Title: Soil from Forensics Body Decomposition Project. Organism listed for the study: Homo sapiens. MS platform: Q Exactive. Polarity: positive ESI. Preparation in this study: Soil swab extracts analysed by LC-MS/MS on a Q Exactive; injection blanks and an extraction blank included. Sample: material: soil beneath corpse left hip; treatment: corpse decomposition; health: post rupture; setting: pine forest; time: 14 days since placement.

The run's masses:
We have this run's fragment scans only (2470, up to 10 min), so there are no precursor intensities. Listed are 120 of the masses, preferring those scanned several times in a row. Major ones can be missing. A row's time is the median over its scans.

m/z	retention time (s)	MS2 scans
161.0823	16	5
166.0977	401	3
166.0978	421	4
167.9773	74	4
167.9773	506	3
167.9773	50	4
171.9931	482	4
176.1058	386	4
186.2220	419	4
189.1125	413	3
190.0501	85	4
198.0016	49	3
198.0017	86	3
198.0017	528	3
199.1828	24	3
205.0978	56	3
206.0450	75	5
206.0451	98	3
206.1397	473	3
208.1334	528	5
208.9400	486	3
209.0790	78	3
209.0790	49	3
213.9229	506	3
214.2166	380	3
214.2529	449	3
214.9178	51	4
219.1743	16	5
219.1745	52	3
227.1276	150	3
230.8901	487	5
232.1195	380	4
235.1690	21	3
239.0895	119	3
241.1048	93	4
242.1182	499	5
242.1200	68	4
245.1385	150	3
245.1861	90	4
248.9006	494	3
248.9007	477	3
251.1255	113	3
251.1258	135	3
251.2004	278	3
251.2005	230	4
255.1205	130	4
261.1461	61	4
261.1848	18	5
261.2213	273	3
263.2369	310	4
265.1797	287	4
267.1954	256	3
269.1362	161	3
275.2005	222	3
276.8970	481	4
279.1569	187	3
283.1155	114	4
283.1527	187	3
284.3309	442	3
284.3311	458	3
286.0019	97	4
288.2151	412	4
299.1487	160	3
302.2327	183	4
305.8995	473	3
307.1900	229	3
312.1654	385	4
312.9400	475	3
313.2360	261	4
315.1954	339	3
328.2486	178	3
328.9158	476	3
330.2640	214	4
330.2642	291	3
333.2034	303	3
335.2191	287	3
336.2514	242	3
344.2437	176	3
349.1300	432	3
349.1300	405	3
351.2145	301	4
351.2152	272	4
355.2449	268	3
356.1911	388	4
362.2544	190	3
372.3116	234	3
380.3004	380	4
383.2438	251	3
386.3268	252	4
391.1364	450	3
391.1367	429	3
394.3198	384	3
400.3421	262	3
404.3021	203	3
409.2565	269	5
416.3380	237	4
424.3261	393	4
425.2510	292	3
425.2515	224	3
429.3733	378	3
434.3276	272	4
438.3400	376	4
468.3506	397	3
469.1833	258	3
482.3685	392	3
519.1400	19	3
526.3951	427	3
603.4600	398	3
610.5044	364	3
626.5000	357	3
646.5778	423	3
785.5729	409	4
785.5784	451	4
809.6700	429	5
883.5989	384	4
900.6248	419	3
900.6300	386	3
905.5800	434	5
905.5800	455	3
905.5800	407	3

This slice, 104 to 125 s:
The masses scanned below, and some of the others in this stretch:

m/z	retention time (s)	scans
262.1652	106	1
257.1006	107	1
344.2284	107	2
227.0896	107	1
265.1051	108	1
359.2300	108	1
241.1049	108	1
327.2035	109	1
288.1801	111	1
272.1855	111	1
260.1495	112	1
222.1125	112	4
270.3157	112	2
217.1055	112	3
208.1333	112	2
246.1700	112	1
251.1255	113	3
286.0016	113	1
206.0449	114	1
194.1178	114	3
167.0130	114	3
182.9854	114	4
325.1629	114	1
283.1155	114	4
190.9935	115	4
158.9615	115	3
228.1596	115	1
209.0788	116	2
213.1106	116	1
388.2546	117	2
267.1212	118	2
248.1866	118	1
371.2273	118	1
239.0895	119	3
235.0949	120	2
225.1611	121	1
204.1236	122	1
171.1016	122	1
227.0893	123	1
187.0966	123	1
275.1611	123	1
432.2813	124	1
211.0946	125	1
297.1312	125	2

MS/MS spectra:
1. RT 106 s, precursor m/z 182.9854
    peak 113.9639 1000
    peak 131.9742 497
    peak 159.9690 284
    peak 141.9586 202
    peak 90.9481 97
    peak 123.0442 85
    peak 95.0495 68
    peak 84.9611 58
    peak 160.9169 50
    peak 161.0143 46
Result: Reads as inorganic or metal-containing ion.

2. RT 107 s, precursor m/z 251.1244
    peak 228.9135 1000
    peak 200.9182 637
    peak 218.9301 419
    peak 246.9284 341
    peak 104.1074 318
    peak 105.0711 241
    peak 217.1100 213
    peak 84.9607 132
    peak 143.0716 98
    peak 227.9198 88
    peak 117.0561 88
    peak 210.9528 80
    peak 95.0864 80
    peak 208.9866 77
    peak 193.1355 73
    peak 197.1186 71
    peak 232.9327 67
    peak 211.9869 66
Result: Low-mass fragments fit 143.0716 C7H11O3+, 105.0711 C8H9+, 104.1074 C5H14NO+, 95.0864 C7H11+.

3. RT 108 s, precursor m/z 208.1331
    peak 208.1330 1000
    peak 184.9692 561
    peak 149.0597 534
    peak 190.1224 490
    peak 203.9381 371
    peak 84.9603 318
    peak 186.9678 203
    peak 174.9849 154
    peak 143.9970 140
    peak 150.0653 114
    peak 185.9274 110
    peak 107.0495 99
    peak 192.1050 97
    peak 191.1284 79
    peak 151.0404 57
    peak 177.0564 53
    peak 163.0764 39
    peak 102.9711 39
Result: Best ion formula, uncertain: C12H18NO2+.

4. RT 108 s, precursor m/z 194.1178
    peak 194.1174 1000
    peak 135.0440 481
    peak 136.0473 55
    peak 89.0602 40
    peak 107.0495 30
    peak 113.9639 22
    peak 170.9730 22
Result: The ion is C11H16NO2+.
Assigned peaks: 194.1174: C11H16NO2+ (precursor) | 135.0440: C8H7O2+ (loss of C3H9N) | 107.0495: C7H7O+ (loss of C4H9NO)

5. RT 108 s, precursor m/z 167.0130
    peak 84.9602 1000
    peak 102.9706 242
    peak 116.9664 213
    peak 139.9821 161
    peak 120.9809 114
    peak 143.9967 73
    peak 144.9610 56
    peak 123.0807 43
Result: Reads as inorganic or metal-containing ion.

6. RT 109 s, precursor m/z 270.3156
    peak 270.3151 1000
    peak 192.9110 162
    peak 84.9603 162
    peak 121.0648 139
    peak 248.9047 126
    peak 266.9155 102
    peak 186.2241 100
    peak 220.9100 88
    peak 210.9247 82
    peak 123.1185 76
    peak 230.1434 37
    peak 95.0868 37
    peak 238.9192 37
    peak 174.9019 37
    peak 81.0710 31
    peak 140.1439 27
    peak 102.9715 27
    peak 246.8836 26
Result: Best ion formula, uncertain: C18H40N+. This scan alone may not settle the call.

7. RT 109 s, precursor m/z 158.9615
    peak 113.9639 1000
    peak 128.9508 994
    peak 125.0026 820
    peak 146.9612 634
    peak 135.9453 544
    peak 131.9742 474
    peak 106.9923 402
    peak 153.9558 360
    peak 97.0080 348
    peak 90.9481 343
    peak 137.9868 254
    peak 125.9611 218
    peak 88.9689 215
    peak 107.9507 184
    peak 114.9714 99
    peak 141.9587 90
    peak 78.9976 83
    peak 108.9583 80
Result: Reads as salt cluster ion.

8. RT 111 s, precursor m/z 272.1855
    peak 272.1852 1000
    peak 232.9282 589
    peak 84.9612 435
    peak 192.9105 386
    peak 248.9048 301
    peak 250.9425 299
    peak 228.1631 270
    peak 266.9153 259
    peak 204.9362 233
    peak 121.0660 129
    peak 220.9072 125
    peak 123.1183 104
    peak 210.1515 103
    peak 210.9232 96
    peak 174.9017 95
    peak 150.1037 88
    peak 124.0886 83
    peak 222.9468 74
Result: Reads as inorganic or metal-containing ion.

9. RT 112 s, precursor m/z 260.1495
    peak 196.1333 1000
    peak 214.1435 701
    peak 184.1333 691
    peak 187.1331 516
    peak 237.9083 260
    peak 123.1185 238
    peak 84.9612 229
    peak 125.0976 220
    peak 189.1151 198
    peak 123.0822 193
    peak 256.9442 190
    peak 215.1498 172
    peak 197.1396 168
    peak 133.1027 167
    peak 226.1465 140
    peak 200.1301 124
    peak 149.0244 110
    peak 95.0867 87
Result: Best ion formula, uncertain: C12H22NO5+. This scan alone may not settle the call.
Assigned peaks: 214.1435: C11H20NO3+ (loss of CH2O2) | 196.1333: C11H18NO2+ (loss of CH2O2 + H2O) | 189.1151: C12H15NO+• | 187.1331: C10H19O3+ (loss of C2H3NO2) | 184.1333: C10H18NO2+ (loss of C2H4O3) | 95.0867: C7H11+ (loss of C5H11NO5)

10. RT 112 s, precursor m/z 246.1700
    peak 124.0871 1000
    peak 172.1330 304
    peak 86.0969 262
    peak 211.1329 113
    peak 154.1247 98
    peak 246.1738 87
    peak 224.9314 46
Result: The ion is C12H24NO4+. This scan alone may not settle the call.

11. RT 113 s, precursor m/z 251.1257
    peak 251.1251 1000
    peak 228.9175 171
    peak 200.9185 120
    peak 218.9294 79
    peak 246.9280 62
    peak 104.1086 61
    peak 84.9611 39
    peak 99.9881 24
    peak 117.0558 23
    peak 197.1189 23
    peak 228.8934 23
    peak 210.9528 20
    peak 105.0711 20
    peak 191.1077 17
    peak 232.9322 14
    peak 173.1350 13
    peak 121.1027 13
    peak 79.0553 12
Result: Best ion formula, uncertain: C12H20NaO4+. Another ion of the same compound would help confirm this.

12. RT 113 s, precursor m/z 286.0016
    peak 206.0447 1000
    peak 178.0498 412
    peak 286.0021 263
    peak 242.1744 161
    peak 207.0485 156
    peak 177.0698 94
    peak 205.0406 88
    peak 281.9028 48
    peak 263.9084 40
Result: Mass differences fit SO3 to 206.0447. Candidate ion formulas, none certain: C10H8NO7S+ 0.19.

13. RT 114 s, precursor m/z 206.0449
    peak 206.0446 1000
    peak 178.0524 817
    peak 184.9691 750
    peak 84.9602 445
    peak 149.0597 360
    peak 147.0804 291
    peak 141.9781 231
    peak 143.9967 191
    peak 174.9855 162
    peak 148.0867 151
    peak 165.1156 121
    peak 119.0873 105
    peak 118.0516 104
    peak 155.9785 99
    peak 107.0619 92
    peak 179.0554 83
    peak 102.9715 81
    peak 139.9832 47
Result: The ion is C10H8NO4+. Much of the strong signal is not assigned to this ion.

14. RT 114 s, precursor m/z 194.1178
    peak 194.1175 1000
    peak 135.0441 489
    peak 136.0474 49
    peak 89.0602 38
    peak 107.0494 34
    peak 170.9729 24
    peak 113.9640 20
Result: The ion is C11H16NO2+.
Assigned peaks: 194.1175: C11H16NO2+ (precursor) | 135.0441: C8H7O2+ (loss of C3H9N) | 107.0494: C7H7O+ (loss of C4H9NO)

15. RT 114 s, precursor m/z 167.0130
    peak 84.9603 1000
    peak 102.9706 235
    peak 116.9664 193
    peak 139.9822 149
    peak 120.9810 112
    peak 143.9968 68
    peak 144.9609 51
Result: Reads as inorganic or metal-containing ion.

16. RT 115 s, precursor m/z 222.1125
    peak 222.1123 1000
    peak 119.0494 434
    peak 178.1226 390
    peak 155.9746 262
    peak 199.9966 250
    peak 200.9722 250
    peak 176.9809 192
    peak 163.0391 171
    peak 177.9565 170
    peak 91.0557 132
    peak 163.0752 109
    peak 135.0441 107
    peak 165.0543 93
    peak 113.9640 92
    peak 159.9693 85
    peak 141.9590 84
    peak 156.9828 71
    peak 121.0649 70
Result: The ion is C12H16NO3+.

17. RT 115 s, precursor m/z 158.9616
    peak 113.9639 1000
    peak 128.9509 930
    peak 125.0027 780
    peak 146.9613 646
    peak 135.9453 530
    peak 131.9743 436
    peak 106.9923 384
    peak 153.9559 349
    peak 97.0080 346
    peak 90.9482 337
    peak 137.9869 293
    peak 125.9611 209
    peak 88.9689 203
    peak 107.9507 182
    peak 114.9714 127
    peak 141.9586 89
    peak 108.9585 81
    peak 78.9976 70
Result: Reads as salt cluster ion.

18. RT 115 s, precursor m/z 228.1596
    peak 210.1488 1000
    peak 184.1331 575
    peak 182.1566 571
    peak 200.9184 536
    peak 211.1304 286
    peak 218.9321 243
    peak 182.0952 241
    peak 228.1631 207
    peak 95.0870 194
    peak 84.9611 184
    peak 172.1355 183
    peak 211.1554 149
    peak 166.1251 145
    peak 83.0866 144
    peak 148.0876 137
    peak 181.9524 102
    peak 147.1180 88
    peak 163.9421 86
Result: Ion C12H22NO3+, likely [M+H]+ of C12H21NO3; structure open.

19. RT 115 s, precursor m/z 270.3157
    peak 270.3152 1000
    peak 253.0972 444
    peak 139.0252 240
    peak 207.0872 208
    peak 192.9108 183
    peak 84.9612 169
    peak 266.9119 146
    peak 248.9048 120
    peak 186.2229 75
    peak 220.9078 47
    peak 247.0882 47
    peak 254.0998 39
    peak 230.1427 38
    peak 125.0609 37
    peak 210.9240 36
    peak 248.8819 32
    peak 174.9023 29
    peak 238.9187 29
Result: Best ion formula, uncertain: C18H40N+. Much of the strong signal is not assigned to this ion.

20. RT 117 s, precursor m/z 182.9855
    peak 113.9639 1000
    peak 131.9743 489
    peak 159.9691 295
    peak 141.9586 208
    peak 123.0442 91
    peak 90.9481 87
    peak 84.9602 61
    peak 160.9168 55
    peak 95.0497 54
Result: Reads as inorganic or metal-containing ion.

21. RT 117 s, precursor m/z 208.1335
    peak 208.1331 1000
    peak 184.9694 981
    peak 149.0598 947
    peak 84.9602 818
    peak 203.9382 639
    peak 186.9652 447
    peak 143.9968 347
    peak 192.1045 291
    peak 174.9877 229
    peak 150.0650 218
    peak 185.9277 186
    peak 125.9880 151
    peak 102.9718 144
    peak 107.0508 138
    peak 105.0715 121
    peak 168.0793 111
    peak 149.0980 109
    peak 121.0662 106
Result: Best ion formula, uncertain: C12H18NO2+. Much of the strong signal is not assigned to this ion.

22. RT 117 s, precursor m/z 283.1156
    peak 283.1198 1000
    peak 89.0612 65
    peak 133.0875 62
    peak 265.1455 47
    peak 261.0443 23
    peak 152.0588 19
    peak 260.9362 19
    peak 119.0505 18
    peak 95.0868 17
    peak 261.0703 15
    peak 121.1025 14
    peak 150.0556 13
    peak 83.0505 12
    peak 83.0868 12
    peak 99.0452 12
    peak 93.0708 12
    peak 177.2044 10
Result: Best ion formula, uncertain: C14H19O6+. This spectrum alone may not be enough to confirm it.

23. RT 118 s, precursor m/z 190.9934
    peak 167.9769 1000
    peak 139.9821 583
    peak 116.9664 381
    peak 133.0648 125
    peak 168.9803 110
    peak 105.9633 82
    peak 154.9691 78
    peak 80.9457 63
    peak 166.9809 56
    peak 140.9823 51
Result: Reads as inorganic or metal-containing ion.

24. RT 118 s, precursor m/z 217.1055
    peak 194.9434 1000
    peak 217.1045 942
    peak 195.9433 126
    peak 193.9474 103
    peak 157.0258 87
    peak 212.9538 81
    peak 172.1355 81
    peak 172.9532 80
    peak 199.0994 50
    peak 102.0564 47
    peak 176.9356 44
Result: Reads as inorganic or metal-containing ion.

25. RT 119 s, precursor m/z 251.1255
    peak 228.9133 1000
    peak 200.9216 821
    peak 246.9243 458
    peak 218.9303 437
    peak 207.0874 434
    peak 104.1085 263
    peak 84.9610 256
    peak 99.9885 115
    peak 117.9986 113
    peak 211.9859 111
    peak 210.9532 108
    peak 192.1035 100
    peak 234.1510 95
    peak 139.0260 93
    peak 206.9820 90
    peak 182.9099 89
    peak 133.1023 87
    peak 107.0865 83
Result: Low-mass fragments fit 107.0865 C8H11+.

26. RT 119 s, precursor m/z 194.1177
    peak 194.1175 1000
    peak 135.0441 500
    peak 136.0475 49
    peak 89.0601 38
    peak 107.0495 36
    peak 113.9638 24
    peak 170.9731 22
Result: The ion is C11H16NO2+.
Assigned peaks: 194.1175: C11H16NO2+ (precursor) | 135.0441: C8H7O2+ (loss of C3H9N) | 107.0495: C7H7O+ (loss of C4H9NO)

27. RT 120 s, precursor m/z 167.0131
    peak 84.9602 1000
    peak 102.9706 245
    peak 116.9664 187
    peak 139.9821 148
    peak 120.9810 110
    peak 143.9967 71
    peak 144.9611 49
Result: Reads as inorganic or metal-containing ion.

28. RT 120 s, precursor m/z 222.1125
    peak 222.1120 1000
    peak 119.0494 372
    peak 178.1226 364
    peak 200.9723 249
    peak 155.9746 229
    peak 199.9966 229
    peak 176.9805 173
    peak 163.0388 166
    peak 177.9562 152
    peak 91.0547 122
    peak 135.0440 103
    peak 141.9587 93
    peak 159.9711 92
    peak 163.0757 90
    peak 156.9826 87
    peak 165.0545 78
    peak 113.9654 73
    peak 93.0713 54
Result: The ion is C12H16NO3+.

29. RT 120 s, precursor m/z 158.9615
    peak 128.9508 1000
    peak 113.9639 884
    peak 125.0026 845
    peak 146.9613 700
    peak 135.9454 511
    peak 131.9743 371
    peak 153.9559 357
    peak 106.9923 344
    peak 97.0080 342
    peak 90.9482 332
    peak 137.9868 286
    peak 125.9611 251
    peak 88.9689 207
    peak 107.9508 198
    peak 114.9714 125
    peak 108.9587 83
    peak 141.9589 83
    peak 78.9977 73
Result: Reads as salt cluster ion.

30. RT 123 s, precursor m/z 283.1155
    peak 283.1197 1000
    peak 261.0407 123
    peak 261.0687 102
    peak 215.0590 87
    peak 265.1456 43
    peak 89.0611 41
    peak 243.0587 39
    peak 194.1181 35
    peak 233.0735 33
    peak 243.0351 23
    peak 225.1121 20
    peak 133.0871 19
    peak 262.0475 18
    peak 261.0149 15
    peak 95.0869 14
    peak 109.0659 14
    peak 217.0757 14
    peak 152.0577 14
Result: Low-mass fragments fit 109.0659 C7H9O+.

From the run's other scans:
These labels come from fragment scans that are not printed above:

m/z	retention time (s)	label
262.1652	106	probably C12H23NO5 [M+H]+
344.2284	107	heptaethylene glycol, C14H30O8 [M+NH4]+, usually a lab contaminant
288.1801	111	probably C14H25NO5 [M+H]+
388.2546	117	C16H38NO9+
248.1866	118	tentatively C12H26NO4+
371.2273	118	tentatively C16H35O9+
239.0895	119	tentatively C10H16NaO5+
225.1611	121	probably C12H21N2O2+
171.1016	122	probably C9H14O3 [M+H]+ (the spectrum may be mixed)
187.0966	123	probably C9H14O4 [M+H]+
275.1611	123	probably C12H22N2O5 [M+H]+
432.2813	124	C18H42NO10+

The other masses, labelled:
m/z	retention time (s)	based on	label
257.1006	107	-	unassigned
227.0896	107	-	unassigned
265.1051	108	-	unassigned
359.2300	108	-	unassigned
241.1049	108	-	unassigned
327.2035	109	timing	probably [M+H]+ of the molecule that gives 344.2284 (heptaethylene glycol), usually a lab contaminant
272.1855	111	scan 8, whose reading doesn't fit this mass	unassigned
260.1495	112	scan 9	tentatively C12H22NO5+
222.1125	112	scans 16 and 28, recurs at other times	probably C12H16NO3+ (perhaps background, or a peak's tail)
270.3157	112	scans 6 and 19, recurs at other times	tentatively C18H40N+ (perhaps background, or a peak's tail)
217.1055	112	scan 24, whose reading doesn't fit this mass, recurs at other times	unassigned (perhaps background, or a peak's tail)
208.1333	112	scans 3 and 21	tentatively C12H18NO2+
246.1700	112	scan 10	probably C12H24NO4+
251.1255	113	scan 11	tentatively C12H20NaO4+
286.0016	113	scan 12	unassigned
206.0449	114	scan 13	probably C10H8NO4+ (the spectrum may be mixed)
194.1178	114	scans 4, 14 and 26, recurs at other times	C11H16NO2+ (perhaps background, or a peak's tail)
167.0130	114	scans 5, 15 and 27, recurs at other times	probably an inorganic or metal-containing ion (perhaps background, or a peak's tail)
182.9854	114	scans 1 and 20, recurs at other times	probably an inorganic or metal-containing ion (perhaps background, or a peak's tail)
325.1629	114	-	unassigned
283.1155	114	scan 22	tentatively C14H19O6+
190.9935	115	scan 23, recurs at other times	probably an inorganic or metal-containing ion (perhaps background, or a peak's tail)
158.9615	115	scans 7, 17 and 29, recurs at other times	probably a salt cluster ion (perhaps background, or a peak's tail)
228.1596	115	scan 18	probably C12H21NO3 [M+H]+
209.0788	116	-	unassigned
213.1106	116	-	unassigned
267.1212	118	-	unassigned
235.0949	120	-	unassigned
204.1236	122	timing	probably [M+NH4]+ of the molecule that gives 187.0966 (C9H14O4)
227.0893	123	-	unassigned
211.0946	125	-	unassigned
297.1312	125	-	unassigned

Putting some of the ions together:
- At 107 s, 2 masses probably come from one molecule, heptaethylene glycol (C14H30O8), usually a lab contaminant: 344.2284 [M+NH4]+ and 327.2035 [M+H]+.
- At 123 s, 2 masses probably come from one molecule, C9H14O4: 187.0966 [M+H]+ and 204.1236 [M+NH4]+.